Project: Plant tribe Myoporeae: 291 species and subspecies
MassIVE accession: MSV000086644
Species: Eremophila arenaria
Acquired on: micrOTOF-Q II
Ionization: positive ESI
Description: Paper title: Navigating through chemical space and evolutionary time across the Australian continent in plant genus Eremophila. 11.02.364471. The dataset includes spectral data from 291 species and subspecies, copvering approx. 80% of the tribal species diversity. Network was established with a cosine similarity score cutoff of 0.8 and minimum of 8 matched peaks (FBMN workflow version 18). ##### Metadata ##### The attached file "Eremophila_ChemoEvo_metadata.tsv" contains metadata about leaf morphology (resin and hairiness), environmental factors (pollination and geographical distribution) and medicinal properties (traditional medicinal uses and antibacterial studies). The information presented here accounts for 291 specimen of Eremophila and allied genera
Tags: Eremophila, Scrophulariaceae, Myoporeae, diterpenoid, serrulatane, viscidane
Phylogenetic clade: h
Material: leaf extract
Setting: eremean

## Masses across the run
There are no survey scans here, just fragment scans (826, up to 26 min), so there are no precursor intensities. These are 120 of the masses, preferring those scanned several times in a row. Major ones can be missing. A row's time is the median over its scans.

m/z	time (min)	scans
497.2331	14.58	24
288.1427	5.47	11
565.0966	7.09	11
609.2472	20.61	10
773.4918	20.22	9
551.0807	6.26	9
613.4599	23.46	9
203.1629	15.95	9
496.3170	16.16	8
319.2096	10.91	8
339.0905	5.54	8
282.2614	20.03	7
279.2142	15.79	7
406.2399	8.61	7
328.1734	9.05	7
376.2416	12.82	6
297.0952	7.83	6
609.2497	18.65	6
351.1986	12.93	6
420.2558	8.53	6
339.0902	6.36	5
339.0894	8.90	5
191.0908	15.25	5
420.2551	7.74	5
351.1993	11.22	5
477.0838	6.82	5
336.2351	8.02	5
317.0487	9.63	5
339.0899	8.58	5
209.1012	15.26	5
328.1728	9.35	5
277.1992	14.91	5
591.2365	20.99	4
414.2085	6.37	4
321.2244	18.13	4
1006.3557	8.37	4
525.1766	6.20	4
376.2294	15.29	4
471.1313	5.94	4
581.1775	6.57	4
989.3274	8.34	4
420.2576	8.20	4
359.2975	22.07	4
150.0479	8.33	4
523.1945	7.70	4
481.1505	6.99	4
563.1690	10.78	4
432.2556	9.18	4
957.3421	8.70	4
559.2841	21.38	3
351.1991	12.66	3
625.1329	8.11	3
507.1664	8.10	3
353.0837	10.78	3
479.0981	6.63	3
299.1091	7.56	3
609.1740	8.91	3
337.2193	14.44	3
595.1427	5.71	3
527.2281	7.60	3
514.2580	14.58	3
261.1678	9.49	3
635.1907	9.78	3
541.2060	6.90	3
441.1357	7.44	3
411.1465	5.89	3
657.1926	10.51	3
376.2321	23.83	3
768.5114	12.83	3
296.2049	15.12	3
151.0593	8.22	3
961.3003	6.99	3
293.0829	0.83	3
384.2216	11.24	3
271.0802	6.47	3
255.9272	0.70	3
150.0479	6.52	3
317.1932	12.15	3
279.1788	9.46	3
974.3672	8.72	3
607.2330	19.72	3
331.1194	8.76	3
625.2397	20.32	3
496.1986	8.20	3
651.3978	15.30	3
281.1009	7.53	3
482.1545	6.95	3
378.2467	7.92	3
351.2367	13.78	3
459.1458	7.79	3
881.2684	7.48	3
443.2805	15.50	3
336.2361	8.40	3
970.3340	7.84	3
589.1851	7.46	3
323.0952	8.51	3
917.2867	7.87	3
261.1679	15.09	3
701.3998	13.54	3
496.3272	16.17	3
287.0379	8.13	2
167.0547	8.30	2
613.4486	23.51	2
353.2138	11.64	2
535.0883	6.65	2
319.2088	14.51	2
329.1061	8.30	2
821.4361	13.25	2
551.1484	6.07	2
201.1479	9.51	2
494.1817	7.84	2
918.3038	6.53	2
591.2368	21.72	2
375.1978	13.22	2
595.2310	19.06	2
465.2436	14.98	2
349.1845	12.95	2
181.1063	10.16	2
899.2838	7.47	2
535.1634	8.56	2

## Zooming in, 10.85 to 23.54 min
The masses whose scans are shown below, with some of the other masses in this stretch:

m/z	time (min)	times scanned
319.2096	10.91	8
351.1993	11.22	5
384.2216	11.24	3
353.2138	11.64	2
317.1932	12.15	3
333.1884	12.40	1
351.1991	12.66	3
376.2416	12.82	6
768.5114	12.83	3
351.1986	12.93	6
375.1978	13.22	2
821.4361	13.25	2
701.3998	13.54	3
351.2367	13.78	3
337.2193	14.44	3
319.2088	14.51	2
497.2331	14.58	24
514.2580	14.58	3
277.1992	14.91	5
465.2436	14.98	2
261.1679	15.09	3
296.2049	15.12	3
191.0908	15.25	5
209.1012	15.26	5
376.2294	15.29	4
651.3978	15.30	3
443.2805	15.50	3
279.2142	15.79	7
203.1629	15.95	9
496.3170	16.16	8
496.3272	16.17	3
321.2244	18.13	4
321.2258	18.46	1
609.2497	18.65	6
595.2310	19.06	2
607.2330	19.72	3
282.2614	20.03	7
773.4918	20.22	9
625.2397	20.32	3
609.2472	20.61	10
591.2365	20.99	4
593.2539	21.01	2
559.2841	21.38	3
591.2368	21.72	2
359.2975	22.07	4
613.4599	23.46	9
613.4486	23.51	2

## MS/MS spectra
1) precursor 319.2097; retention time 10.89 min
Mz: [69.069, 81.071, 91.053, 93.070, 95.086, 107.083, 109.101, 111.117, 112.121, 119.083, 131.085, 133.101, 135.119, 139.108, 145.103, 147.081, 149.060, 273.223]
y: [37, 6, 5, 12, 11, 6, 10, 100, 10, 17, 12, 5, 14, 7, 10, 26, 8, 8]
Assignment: Fragment formulas: 147.081 C10H11O+, 131.085 C10H11+, 111.117 C8H15+, 95.086 C7H11+, 93.070 C7H9+, 69.069 C5H9+. Ion formula probably C16H31O6+.

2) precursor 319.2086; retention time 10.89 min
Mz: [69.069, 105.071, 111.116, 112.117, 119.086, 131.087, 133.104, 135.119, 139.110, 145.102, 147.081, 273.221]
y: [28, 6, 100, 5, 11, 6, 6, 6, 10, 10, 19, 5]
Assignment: Assigned ions: 111.116 C8H15+, 69.069 C5H9+. Ion formula probably C16H31O6+.

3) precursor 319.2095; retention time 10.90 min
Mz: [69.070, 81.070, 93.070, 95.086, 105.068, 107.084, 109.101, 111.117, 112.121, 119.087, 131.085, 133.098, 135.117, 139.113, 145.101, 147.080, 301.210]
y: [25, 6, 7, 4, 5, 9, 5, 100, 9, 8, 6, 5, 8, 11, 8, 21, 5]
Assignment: Assigned product ions: 147.080 C10H11O+, 111.117 C8H15+, 69.070 C5H9+. Ion formula probably C16H31O6+.

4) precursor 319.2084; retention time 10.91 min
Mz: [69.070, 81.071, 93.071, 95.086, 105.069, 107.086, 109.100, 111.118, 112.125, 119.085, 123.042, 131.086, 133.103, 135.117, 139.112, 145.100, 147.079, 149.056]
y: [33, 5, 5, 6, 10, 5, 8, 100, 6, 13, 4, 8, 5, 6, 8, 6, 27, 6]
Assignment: Fragments: 111.118 C8H15+, 69.070 C5H9+. Ion formula probably C16H31O6+.

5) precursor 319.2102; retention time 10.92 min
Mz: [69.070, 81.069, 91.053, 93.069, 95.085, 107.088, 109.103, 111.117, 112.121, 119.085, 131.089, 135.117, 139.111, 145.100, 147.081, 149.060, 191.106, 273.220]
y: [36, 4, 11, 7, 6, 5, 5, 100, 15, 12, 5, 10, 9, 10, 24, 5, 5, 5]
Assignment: Assigned ions: 147.081 C10H11O+, 119.085 C9H11+, 111.117 C8H15+, 69.070 C5H9+. Ion formula probably C16H31O6+.

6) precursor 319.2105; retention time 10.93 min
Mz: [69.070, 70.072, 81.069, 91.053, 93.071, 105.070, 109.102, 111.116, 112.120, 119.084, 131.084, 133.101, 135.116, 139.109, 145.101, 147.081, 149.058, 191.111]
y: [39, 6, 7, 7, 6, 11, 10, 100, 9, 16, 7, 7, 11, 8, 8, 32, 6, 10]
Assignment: Assigned product ions: 147.081 C10H11O+, 119.084 C9H11+, 111.116 C8H15+, 69.070 C5H9+. Ion formula probably C16H31O6+.

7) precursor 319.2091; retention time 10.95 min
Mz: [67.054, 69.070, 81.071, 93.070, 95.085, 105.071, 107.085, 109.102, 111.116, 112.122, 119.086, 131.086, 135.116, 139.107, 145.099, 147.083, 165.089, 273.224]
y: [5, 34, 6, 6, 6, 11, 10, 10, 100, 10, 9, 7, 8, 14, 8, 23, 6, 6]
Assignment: Assigned ions: 111.116 C8H15+, 69.070 C5H9+. Ion formula probably C16H31O6+.

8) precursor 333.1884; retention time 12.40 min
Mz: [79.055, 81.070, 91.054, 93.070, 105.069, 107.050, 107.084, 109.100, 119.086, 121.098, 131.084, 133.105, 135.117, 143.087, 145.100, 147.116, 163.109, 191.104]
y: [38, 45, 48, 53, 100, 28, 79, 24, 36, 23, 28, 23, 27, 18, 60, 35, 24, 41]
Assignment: Ion formula probably C16H29O7+.

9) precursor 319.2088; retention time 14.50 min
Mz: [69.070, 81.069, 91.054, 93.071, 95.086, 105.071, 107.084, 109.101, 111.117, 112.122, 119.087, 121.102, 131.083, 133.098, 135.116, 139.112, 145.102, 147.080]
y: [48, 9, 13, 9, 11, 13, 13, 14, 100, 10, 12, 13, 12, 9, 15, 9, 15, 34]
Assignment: Peaks explained: 147.080 C10H11O+, 145.102 C11H13+, 135.116 C10H15+, 111.117 C8H15+, 109.101 C8H13+, 69.070 C5H9+. Ion formula probably C16H31O6+.

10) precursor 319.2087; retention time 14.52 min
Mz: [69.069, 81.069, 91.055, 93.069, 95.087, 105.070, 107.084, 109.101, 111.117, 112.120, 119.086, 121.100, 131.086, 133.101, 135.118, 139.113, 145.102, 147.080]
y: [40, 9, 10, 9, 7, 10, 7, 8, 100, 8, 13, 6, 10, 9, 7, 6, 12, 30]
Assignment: Fragment formulas: 147.080 C10H11O+, 145.102 C11H13+, 131.086 C10H11+, 119.086 C9H11+, 111.117 C8H15+, 69.069 C5H9+. Ion formula probably C16H31O6+.

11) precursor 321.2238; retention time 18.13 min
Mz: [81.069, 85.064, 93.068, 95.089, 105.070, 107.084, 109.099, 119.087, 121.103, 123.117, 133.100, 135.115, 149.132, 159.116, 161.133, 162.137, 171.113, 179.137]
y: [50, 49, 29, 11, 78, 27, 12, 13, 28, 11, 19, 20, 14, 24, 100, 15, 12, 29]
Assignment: Ion formula probably C16H33O6+. The call may need more than this one scan.

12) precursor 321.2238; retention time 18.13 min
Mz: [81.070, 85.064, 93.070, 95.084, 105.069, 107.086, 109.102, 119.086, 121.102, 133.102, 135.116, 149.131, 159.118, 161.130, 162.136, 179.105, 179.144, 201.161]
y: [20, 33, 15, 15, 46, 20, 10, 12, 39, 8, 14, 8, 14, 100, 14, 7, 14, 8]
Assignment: Ion formula probably C16H33O6+. The call may need more than this one scan.

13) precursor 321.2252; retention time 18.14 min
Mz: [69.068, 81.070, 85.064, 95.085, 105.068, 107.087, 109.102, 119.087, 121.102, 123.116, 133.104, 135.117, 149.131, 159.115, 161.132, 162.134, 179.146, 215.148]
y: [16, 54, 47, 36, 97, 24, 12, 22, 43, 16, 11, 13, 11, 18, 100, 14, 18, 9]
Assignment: Ion formula probably C16H33O6+. The call may need more than this one scan.

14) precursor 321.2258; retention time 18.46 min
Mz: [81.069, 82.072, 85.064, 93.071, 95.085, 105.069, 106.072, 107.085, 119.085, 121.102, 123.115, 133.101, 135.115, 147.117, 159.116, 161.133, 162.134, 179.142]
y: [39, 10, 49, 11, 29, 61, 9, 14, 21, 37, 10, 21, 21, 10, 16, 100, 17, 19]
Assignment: Ion formula probably C16H33O6+. The call may need more than this one scan.

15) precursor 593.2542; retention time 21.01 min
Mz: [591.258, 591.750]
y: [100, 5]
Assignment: Ion formula probably C31H37N4O8+. This scan alone may not settle the call.

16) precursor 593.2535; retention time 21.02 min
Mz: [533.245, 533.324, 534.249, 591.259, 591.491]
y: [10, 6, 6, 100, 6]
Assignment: Ion formula probably C31H37N4O8+. This scan alone may not settle the call.

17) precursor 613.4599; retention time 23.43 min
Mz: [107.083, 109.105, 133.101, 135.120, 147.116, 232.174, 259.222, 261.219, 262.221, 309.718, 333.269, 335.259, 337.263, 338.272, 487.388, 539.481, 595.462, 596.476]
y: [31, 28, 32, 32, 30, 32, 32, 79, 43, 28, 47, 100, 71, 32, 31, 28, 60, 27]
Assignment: Ion formula probably C37H61N2O5+. This scan alone may not settle the call.

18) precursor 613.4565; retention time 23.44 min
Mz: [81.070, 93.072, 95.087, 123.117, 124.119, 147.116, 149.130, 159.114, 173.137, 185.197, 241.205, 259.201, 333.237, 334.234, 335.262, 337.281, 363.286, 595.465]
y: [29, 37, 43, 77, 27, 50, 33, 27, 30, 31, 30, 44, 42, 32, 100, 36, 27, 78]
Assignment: Ion formula probably C37H61N2O5+. This scan alone may not settle the call.

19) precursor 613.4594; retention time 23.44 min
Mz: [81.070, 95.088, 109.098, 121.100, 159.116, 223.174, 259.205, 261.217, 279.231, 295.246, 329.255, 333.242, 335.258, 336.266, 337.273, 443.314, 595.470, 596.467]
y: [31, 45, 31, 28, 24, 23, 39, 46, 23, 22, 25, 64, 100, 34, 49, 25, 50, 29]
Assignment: Ion formula probably C37H61N2O5+. This scan alone may not settle the call.

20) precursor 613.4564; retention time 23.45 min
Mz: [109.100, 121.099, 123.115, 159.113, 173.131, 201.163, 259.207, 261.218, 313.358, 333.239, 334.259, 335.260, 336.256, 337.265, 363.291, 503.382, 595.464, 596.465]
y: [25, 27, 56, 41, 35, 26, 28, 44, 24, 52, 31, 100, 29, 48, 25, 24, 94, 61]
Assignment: Ion formula probably C37H61N2O5+. This scan alone may not settle the call.

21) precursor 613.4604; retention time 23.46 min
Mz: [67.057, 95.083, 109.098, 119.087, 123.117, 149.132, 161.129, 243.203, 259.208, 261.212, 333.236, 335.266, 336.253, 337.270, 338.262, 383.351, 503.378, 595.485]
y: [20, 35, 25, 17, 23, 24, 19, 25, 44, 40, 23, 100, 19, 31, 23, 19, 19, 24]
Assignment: Ion formula probably C37H61N2O5+. This scan alone may not settle the call.

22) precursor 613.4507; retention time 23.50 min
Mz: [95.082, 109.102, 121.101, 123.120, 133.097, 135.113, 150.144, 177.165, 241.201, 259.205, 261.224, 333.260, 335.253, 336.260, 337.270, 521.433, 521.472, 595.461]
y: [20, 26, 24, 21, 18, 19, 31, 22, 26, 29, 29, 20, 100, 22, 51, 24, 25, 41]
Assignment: Ion formula probably C37H61N2O5+. This scan alone may not settle the call.

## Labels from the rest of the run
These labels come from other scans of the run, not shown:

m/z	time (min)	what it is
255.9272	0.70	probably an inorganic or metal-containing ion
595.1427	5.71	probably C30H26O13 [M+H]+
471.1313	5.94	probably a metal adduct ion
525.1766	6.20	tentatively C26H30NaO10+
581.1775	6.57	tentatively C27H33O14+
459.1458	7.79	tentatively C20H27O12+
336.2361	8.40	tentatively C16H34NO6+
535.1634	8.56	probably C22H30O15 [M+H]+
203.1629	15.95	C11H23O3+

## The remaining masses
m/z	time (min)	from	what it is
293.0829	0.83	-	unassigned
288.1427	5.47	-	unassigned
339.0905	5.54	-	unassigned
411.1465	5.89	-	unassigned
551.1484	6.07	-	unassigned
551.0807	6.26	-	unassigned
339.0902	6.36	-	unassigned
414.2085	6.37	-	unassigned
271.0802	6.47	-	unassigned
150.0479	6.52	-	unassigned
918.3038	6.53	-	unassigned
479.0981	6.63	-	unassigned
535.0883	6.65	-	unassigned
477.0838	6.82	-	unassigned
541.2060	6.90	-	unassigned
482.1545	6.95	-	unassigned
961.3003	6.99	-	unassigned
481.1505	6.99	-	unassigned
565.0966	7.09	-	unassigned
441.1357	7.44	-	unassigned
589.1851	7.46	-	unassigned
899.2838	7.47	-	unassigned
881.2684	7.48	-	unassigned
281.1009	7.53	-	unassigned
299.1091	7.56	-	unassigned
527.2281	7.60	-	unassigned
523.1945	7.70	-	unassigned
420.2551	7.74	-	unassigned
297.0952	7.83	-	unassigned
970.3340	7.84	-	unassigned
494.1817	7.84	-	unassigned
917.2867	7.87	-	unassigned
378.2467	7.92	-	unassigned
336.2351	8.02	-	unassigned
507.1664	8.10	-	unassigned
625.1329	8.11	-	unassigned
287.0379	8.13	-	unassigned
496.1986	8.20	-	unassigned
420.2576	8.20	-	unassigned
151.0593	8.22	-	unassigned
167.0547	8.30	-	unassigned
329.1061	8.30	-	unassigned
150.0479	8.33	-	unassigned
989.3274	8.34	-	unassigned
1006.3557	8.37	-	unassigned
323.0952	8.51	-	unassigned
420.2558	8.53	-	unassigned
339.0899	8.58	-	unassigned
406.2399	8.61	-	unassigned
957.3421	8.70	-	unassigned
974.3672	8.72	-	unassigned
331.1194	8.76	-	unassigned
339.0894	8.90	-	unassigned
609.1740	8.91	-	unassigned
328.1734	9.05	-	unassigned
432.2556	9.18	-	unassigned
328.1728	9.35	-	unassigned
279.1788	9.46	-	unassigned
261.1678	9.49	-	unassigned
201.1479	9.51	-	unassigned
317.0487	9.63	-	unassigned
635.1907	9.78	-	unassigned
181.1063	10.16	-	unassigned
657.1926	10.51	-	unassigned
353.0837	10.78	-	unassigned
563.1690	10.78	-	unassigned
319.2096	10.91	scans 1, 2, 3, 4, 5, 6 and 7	tentatively C16H31O6+
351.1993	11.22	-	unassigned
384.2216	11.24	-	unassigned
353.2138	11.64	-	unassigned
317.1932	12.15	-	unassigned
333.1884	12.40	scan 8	tentatively C16H29O7+
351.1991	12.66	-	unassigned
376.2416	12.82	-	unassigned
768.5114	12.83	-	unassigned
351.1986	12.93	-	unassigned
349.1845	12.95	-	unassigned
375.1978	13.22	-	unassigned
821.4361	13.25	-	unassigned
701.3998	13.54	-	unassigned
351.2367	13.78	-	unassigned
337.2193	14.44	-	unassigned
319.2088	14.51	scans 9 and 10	tentatively C16H31O6+
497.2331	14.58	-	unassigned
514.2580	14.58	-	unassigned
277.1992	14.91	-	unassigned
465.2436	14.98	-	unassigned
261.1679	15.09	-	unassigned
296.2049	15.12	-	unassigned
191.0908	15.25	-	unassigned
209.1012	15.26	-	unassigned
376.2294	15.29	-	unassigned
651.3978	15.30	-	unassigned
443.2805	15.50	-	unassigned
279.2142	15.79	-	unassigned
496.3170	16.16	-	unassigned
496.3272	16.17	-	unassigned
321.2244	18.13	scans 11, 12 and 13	tentatively C16H33O6+
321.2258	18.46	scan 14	tentatively C16H33O6+
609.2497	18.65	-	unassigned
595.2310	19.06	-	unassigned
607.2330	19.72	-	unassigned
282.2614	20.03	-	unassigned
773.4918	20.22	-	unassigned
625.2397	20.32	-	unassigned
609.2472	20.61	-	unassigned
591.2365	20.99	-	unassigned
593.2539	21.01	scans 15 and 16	tentatively C31H37N4O8+
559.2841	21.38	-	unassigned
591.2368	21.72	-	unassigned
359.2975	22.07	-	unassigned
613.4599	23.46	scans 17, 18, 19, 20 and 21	tentatively C37H61N2O5+
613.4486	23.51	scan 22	tentatively C37H61N2O5+
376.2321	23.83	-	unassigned